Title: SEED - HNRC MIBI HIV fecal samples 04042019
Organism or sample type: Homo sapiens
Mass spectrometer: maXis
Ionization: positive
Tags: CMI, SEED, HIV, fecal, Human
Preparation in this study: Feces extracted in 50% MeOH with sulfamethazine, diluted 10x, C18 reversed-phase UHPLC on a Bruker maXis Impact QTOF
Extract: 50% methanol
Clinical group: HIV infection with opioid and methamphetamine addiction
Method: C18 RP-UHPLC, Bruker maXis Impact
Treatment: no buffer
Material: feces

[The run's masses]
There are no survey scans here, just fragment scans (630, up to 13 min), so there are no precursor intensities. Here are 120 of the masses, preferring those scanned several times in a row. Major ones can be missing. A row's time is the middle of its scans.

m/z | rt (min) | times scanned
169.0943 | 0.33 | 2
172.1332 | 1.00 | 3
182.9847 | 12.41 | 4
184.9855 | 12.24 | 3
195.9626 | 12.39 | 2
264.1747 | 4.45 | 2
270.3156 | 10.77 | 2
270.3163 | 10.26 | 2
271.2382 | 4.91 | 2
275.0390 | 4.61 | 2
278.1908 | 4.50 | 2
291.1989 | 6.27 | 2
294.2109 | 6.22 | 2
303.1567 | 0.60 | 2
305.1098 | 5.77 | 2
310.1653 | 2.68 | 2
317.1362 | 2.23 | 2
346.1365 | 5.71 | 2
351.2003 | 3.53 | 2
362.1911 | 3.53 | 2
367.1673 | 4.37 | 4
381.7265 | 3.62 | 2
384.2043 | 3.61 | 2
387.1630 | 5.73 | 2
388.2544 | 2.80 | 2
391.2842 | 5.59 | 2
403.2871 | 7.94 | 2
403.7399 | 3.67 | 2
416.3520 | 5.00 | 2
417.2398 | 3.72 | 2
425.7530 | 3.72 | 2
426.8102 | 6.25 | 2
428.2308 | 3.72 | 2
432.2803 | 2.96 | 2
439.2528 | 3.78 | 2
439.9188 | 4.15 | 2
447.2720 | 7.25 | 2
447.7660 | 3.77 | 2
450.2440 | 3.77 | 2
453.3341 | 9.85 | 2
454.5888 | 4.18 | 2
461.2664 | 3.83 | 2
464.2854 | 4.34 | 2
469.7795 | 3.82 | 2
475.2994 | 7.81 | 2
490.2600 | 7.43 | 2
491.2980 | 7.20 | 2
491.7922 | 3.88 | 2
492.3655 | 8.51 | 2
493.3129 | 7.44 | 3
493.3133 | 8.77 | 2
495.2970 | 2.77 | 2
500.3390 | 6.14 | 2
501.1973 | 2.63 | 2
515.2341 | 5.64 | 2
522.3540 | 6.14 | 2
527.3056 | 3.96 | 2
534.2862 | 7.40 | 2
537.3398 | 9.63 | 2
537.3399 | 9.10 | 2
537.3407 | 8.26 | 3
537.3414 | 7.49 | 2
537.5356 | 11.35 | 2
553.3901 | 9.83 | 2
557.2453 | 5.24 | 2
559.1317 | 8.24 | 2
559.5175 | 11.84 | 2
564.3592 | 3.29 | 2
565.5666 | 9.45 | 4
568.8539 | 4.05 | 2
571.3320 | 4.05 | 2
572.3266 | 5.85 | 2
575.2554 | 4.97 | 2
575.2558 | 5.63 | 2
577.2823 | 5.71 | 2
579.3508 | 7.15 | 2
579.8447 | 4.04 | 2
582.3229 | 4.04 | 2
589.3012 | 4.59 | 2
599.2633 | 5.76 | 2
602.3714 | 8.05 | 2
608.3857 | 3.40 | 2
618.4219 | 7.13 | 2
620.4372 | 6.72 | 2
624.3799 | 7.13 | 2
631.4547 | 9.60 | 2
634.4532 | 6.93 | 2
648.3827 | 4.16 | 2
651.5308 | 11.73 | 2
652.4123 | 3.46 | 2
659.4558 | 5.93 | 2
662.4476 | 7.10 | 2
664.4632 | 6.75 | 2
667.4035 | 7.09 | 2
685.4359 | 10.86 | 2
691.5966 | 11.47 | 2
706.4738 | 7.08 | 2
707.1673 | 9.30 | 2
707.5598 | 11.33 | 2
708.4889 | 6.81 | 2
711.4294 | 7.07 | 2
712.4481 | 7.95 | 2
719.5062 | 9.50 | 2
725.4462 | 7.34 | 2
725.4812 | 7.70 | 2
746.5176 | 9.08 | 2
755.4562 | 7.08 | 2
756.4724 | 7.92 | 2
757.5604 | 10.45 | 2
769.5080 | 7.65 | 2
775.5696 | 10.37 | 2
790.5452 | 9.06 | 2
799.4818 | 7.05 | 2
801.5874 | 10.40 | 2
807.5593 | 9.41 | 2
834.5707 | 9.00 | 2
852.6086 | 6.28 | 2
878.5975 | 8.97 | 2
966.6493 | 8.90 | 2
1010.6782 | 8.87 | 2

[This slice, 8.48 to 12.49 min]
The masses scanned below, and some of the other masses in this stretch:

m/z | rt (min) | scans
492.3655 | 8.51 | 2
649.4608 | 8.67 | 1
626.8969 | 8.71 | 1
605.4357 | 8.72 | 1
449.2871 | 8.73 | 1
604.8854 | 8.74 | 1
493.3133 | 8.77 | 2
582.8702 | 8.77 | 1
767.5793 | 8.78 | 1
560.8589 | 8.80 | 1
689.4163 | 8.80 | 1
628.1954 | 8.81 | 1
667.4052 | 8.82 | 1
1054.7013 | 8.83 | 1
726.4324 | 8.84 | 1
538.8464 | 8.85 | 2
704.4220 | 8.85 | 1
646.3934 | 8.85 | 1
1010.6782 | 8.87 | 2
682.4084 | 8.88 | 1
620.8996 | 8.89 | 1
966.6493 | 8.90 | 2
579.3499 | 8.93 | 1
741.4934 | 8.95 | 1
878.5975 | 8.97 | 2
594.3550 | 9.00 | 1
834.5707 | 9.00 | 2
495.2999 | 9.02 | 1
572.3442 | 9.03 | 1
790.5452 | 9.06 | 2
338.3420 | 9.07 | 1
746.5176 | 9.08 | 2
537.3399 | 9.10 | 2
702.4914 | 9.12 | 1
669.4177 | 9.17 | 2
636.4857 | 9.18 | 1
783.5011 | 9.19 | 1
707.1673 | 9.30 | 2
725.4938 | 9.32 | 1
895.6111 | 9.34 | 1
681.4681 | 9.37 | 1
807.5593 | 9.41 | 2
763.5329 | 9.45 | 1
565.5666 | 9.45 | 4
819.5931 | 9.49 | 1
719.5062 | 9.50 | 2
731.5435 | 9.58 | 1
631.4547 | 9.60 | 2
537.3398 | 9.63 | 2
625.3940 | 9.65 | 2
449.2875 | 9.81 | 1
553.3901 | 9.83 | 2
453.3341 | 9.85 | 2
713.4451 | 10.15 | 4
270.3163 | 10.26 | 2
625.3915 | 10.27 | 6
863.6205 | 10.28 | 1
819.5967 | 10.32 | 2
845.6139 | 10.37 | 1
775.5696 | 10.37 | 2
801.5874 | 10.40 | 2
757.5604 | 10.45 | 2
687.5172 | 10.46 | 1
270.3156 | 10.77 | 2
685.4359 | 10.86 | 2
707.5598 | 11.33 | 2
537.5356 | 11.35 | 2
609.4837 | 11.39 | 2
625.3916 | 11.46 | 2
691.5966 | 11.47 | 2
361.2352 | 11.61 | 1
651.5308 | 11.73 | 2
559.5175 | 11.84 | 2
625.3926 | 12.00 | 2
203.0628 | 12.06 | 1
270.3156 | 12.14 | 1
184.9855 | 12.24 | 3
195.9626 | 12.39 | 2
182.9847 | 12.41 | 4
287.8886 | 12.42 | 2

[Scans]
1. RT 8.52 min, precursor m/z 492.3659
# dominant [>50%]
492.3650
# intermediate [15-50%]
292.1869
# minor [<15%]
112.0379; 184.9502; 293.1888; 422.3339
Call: Likely formula C27H51NO5 ([M+Na]+, ion C27H51NNaO5+). Estimated probability 0.73. Class: Carboxylic acids and derivatives. This scan alone may not settle the call.
Fragment ions: 292.1869: C15H27NNaO3+ | 492.3650: C27H51NNaO5+ precursor

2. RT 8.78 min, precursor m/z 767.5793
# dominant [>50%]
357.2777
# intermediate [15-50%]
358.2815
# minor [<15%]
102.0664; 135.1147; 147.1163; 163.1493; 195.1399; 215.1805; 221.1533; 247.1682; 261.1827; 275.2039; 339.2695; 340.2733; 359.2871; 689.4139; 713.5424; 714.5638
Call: Likely formula C48H78O7 ([M+H]+, ion C48H79O7+). Estimated probability 0.84. Class: Steroids and steroid derivatives. This scan alone may not settle the call.
Structure candidates for C48H78O7 [M+H]+, most likely first: CC(CCC(=O)OC1CCC2(C)C(C1)CC(O)C1C2CCC2(C)C(C(C)CCC(=O)O)CCC12)C1CCC2C3C(O)CC4CC(O)CCC4(C)C3CCC12C (0.11) | CC(CCC(=O)O)C1CCC2C3C(O)CC4CC(OC(=O)CCC(C)C5CCC6C7CCC8CC(O)CCC8(C)C7CC(O)C56C)CCC4(C)C3CCC12C (0.03) | CC(CCC(=O)OC1CCC2(C)C(CCC3C2CC(O)C2(C)C(C(C)CCC(=O)O)CCC32)C1)C1CCC2C3CCC4CC(O)CCC4(C)C3CC(O)C12C (0.03) | CC(CCC(=O)OC1CCC2(C)C(CCC3C2CC(O)C2(C)C(C(C)CCC(=O)O)CCC32)C1)C1CCC2C3C(O)CC4CC(O)CCC4(C)C3CCC12C (0.03) | none of these (0.80)
Fragment ions: 357.2777: C24H37O2+

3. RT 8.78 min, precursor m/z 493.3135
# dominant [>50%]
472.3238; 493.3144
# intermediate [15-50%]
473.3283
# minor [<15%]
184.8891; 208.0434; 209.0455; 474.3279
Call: Tentative composition C26H46NaO7+. This ion alone may not settle the call. Some main peaks are unassigned, so the spectrum may be mixed.

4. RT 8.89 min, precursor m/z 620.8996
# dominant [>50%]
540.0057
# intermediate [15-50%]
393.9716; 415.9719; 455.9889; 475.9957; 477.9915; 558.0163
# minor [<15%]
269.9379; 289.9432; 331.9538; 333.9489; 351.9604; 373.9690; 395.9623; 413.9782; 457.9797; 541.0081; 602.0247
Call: Likely inorganic or metal-containing ion. Estimated probability 0.80.

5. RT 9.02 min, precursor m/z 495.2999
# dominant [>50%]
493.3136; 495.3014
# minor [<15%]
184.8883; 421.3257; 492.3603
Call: Tentative composition C33H39N2O2+. This scan alone may not settle the call. Some main peaks are unassigned, so the spectrum may be mixed.

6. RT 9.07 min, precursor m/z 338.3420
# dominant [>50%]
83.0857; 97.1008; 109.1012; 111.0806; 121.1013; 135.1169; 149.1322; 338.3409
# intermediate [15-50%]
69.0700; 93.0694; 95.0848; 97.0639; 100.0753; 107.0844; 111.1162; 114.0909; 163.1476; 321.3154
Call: Tentatively the lipid FA 22:1 amide (C22H43NO, [M+H]+). Estimated probability 0.53.
Fragment ions: 69.0700: C5H9+ | 83.0857: C6H11+ | 93.0694: C7H9+ | 95.0848: C7H11+ | 97.0639: C6H9O+ | 97.1008: C7H13+ | 100.0753: C5H10NO+ | 109.1012: C8H13+ | 111.0806: C7H11O+ | 111.1162: C8H15+ | 114.0909: C6H12NO+ | 121.1013: C9H13+ | 135.1169: C10H15+ | 149.1322: C11H17+ | 163.1476: C12H19+ | 321.3154: C22H41O+ loss of NH3 | 338.3409: C22H44NO+ precursor

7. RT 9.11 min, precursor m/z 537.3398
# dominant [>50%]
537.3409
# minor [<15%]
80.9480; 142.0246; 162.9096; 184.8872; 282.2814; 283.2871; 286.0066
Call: Tentative composition C28H50NaO8+. This ion alone may not settle the call.

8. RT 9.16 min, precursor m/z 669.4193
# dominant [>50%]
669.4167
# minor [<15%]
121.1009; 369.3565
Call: Likely formula C34H62O11 ([M+Na]+, ion C34H62NaO11+). This ion alone may not settle the call. Estimated probability 0.90.
Fragment ions: 121.1009: C9H13+ | 669.4167: C34H62NaO11+ precursor

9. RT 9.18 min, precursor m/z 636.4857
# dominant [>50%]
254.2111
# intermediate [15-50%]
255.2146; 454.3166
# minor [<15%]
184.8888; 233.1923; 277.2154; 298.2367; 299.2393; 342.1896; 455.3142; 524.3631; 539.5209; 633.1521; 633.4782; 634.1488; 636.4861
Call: Candidate ion formulas, none certain: C37H66NO7+, score 0.10. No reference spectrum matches.

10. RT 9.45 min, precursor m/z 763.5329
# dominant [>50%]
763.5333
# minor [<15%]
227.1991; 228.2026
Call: The ion is C42H76NaO10+. This ion alone may not settle the call.

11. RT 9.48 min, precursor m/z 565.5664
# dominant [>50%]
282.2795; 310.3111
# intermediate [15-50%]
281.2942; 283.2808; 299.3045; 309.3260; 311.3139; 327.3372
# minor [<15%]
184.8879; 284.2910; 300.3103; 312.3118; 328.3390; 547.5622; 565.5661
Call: Likely N-[2-(hexadecanoylamino)ethyl]octadecanamide, CCCCCCCCCCCCCCCCCC(=O)NCCNC(=O)CCCCCCCCCCCCCCC or a close isomer (C36H72N2O2, [M+H]+). Estimated probability 0.73. Class: Fatty Acyls.
Fragment ions: 281.2942: C18H37N2+ | 282.2795: C18H36NO+ | 299.3045: C18H39N2O+ | 309.3260: C20H41N2+ | 310.3111: C20H40NO+ | 327.3372: C20H43N2O+ | 565.5661: C36H73N2O2+ precursor

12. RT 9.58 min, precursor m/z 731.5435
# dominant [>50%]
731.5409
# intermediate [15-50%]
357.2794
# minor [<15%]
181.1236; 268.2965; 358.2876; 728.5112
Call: Tentative composition C42H76NaO8+. Estimated probability 0.64.
Fragment ions: 357.2794: C24H37O2+ | 731.5409: C42H76NaO8+ precursor

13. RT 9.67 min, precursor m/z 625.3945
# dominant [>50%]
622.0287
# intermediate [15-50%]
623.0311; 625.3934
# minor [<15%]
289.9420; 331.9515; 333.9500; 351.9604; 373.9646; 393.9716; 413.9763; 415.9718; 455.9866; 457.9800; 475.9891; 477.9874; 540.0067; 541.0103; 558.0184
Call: Tentative composition C34H57O10+. The call may need more than this one scan. Some main peaks are unassigned, so the spectrum may be mixed.

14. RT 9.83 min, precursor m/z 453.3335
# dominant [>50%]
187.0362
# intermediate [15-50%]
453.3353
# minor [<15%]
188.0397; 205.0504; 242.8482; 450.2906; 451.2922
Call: Tentative composition C28H46NaO3+. Estimated probability 0.58.
Structure candidates for C28H46O3 [M+Na]+, most likely first: Cc1c(O)cc2c(c1C=O)OC(C)(CCCC(C)CCCC(C)CCCC(C)C)CC2 (0.11) | Cc1cc(O)c(C=O)c2c1OC(C)(CCCC(C)CCCC(C)CCCC(C)C)CC2 (0.10) | CC(=O)c1c(O)ccc2c1OC(C)(CCCC(C)CCCC(C)CCCC(C)C)CC2 (0.06) | CC(=O)c1cc2c(cc1O)OC(C)(CCCC(C)CCCC(C)CCCC(C)C)CC2 (0.04) | none of these (0.69)
Fragment ions: 187.0362: C9H8NaO3+ | 453.3353: C28H46NaO3+ precursor

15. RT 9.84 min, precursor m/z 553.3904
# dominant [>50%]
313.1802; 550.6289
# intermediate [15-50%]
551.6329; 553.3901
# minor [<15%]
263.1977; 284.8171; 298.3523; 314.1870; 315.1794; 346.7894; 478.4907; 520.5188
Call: Tentative composition C30H58NaO5S+. Estimated probability 0.60.
Structure candidates for C30H58O5S [M+Na]+, most likely first: Didodecyl 3,3'-sulphinylbispropionate, CCCCCCCCCCCCOC(=O)CC[S+]([O-])CCC(=O)OCCCCCCCCCCCC (0.42) | none of these (0.58)
Fragment ions: 263.1977: C15H28NaO2+ | 313.1802: C15H30NaO3S+ | 553.3901: C30H58NaO5S+ precursor

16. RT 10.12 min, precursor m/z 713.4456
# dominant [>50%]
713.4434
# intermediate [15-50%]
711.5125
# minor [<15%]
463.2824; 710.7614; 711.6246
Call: Tentative composition C36H66NaO12+. This ion alone may not settle the call.

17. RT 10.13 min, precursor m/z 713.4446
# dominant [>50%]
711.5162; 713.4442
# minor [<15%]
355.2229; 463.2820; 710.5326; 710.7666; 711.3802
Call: Tentative composition C36H66NaO12+. This ion alone may not settle the call.

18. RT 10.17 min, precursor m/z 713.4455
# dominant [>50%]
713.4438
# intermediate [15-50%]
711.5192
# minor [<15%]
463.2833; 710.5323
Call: Tentative composition C36H66NaO12+. This ion alone may not settle the call.

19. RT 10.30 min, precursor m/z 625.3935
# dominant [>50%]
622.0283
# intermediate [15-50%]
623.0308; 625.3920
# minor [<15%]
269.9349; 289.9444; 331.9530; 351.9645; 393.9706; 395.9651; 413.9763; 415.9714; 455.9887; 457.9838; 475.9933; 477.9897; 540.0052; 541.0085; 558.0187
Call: Tentative composition C32H58NaO10+. This ion alone may not settle the call. Some main peaks are unassigned, so the spectrum may be mixed.

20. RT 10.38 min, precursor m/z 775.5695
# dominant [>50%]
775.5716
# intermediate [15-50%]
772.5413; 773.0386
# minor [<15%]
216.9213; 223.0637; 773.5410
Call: Tentative composition C44H80NaO9+. This ion alone may not settle the call.

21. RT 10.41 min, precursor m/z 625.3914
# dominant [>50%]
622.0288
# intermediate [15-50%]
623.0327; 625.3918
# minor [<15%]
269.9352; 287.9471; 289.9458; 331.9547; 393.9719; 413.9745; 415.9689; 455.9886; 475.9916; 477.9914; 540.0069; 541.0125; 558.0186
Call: The ion is C32H58NaO10+. This ion alone may not settle the call. Some main peaks are unassigned, so the spectrum may be mixed.

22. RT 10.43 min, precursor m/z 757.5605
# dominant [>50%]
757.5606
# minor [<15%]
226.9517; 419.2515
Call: Tentative composition C44H78NaO8+. This ion alone may not settle the call.

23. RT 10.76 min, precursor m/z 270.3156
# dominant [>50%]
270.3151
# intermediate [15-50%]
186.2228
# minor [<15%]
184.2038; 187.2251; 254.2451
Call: The ion is C18H40N+. This scan alone may not settle the call.

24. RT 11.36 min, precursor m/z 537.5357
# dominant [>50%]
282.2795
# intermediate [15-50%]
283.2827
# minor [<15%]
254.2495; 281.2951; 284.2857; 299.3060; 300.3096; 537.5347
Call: [M+H]+ of C34H68N2O2; a weak lead is N-[2-(hexadecanoylamino)ethyl]hexadecanamide, CCCCCCCCCCCCCCCC(=O)NCCNC(=O)CCCCCCCCCCCCCCC or something close to it. Estimated probability 0.68. Class: Fatty Acyls.
Fragment ions: 281.2951: C18H37N2+ | 282.2795: C18H36NO+ | 299.3060: C18H39N2O+ | 537.5347: C34H69N2O2+ precursor

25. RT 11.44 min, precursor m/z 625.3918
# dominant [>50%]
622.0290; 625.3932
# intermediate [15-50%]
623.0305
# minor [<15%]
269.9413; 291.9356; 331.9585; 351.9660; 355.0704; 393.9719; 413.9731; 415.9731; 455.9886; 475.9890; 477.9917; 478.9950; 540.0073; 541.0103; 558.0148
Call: The ion is C32H58NaO10+. This ion alone may not settle the call.

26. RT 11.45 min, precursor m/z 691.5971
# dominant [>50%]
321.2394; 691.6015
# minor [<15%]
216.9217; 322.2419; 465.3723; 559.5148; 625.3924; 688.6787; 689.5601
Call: Likely formula C45H80O3 ([M+Na]+, ion C45H80NaO3+). Estimated probability 0.70.
Structure candidates for C45H80O3 [M+Na]+, most likely first: CCCCCCC(O)CC=CCCCCCCCC(=O)OC1CCC2(C)C(CCC3C2CCC2(C)C(C(C)CCCC(C)C)CCC32)C1 (in silico) (0.12) | CCCCCCC(CCCCCCCCCCC(=O)O)OC1CCC2(C)C(=CCC3C2CCC2(C)C(C(C)CCCC(C)C)CCC32)C1 (0.04) | CCCCCCC(O)CC=CCCCCCCCC(=O)OCC(C)CCCC(C)C1CCC2C3CCC4CCCCC4(C)C3CCC12C (in silico) (0.03) | none of these (0.81)
Fragment ions: 321.2394: C18H34NaO3+ | 691.6015: C45H80NaO3+ precursor

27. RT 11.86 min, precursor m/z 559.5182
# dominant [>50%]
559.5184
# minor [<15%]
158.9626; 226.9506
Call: Likely inorganic or metal-containing ion. This scan alone may not settle the call. Estimated probability 0.76.

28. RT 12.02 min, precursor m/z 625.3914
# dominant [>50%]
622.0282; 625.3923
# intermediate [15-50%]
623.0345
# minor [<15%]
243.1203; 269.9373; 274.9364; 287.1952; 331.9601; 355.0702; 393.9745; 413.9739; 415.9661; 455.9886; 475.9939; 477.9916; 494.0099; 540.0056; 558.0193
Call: Tentative composition C32H58NaO10+. This ion alone may not settle the call. Some main peaks are unassigned, so the spectrum may be mixed.

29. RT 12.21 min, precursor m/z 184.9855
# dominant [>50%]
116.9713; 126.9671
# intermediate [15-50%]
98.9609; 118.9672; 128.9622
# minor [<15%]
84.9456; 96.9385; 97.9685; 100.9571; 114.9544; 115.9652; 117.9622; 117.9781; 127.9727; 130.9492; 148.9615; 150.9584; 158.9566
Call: Likely inorganic or metal-containing ion. Estimated probability 0.80.

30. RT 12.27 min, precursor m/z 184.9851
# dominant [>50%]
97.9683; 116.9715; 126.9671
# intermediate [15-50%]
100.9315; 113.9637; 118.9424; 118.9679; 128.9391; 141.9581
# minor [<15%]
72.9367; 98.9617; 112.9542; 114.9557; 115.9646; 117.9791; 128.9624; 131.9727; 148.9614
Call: Likely inorganic or metal-containing ion. Estimated probability 0.80.

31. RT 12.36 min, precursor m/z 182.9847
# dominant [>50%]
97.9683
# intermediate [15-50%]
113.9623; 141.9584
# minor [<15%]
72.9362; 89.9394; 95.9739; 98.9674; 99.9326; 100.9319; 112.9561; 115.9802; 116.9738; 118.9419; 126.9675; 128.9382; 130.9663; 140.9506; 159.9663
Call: Likely inorganic or metal-containing ion. Estimated probability 0.80.

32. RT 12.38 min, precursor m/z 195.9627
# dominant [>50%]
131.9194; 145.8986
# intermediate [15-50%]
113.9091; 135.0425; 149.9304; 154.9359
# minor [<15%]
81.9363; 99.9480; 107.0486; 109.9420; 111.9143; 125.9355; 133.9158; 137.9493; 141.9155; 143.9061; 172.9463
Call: Likely inorganic or metal-containing ion. Estimated probability 0.80.

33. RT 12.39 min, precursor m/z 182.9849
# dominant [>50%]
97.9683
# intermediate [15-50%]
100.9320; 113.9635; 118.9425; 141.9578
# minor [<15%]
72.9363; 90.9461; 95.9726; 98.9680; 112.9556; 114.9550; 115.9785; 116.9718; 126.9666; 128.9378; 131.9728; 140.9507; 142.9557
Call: Likely inorganic or metal-containing ion. Estimated probability 0.80.

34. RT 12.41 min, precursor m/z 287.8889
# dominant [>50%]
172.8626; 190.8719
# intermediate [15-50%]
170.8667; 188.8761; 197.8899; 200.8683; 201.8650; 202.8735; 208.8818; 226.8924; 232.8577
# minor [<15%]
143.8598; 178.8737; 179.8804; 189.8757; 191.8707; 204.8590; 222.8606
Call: Likely inorganic or metal-containing ion. Estimated probability 0.80.

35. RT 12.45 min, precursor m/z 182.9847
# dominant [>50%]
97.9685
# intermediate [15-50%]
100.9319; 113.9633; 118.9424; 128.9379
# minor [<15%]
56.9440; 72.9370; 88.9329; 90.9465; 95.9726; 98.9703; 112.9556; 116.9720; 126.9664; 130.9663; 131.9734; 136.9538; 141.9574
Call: Likely inorganic or metal-containing ion. Estimated probability 0.80.

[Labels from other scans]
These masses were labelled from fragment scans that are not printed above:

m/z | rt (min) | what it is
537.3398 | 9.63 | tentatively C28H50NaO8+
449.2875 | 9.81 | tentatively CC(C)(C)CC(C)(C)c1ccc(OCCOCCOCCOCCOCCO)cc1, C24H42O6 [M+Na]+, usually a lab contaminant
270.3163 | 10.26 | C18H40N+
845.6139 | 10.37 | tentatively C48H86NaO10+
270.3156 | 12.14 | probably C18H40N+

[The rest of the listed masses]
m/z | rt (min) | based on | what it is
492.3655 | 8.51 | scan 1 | probably C27H51NO5 [M+Na]+
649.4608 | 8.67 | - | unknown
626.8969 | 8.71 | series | likely an ethoxylated polymer, one of a series 44.026 Da apart in neutral mass
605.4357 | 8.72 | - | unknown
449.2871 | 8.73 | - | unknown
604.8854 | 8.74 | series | likely an ethoxylated polymer, one of a series 44.026 Da apart in neutral mass
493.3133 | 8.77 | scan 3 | tentatively C26H46NaO7+ (the spectrum may be mixed)
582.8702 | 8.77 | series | likely an ethoxylated polymer, one of a series 44.026 Da apart in neutral mass
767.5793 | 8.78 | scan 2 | probably C48H78O7 [M+H]+
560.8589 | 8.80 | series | likely an ethoxylated polymer, one of a series 44.026 Da apart in neutral mass
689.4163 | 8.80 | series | likely an ethoxylated polymer, one of a series 44.026 Da apart in neutral mass
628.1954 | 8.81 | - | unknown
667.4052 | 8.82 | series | likely an ethoxylated polymer, one of a series 44.026 Da apart in neutral mass
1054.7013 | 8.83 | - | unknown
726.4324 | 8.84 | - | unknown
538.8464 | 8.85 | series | likely an ethoxylated polymer, one of a series 44.026 Da apart in neutral mass
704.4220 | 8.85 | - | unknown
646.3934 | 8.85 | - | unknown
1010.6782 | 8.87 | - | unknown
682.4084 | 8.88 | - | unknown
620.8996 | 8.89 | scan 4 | probably an inorganic or metal-containing ion
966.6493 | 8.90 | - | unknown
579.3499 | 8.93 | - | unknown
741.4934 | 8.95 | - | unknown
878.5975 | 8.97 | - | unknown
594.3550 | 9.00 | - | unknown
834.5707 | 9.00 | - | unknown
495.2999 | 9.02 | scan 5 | tentatively C33H39N2O2+ (the spectrum may be mixed)
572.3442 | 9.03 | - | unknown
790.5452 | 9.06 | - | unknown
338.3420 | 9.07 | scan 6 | tentatively FA 22:1 amide, C22H43NO [M+H]+, usually a lab contaminant
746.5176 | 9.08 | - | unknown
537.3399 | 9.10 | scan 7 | tentatively C28H50NaO8+
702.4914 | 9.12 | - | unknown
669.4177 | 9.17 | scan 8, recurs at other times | probably C34H62O11 [M+Na]+ (perhaps background, or a peak's tail)
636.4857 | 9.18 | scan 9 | unknown
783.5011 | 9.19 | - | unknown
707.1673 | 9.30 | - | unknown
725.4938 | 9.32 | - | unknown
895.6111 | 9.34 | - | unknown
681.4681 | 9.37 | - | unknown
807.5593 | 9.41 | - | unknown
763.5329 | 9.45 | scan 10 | probably C42H76NaO10+
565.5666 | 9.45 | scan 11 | likely N-[2-(hexadecanoylamino)ethyl]octadecanamide or an isomer, C36H72N2O2 [M+H]+, usually a lab contaminant
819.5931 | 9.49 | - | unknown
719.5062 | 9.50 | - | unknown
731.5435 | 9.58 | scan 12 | tentatively C42H76NaO8+
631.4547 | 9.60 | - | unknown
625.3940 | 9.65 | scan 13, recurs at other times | tentatively C34H57O10+ (the spectrum may be mixed) (perhaps background, or a peak's tail)
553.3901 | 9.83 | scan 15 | tentatively C30H58NaO5S+
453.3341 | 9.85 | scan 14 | tentatively C28H46NaO3+
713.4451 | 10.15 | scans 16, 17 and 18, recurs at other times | tentatively C36H66NaO12+ (perhaps background, or a peak's tail)
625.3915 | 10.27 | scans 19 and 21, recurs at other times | tentatively C32H58NaO10+ (the spectrum may be mixed) (perhaps background, or a peak's tail)
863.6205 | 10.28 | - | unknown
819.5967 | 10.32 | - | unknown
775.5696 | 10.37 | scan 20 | tentatively C44H80NaO9+
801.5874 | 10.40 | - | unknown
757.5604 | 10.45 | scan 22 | tentatively C44H78NaO8+
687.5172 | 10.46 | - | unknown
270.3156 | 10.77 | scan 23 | probably C18H40N+
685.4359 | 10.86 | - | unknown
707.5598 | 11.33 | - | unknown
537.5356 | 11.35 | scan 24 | tentatively N-[2-(hexadecanoylamino)ethyl]hexadecanamide or an isomer, C34H68N2O2 [M+H]+, usually a lab contaminant
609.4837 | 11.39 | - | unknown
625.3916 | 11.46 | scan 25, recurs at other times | probably C32H58NaO10+ (perhaps background, or a peak's tail)
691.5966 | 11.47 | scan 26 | probably C45H80O3 [M+Na]+
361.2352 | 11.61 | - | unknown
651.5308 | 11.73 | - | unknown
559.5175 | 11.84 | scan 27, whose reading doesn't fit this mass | unknown
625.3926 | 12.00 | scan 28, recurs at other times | tentatively C32H58NaO10+ (the spectrum may be mixed) (perhaps background, or a peak's tail)
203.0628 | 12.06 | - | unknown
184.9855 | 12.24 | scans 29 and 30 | probably an inorganic or metal-containing ion
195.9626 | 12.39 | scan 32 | probably an inorganic or metal-containing ion
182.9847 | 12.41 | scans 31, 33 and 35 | probably an inorganic or metal-containing ion
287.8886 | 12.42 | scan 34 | probably an inorganic or metal-containing ion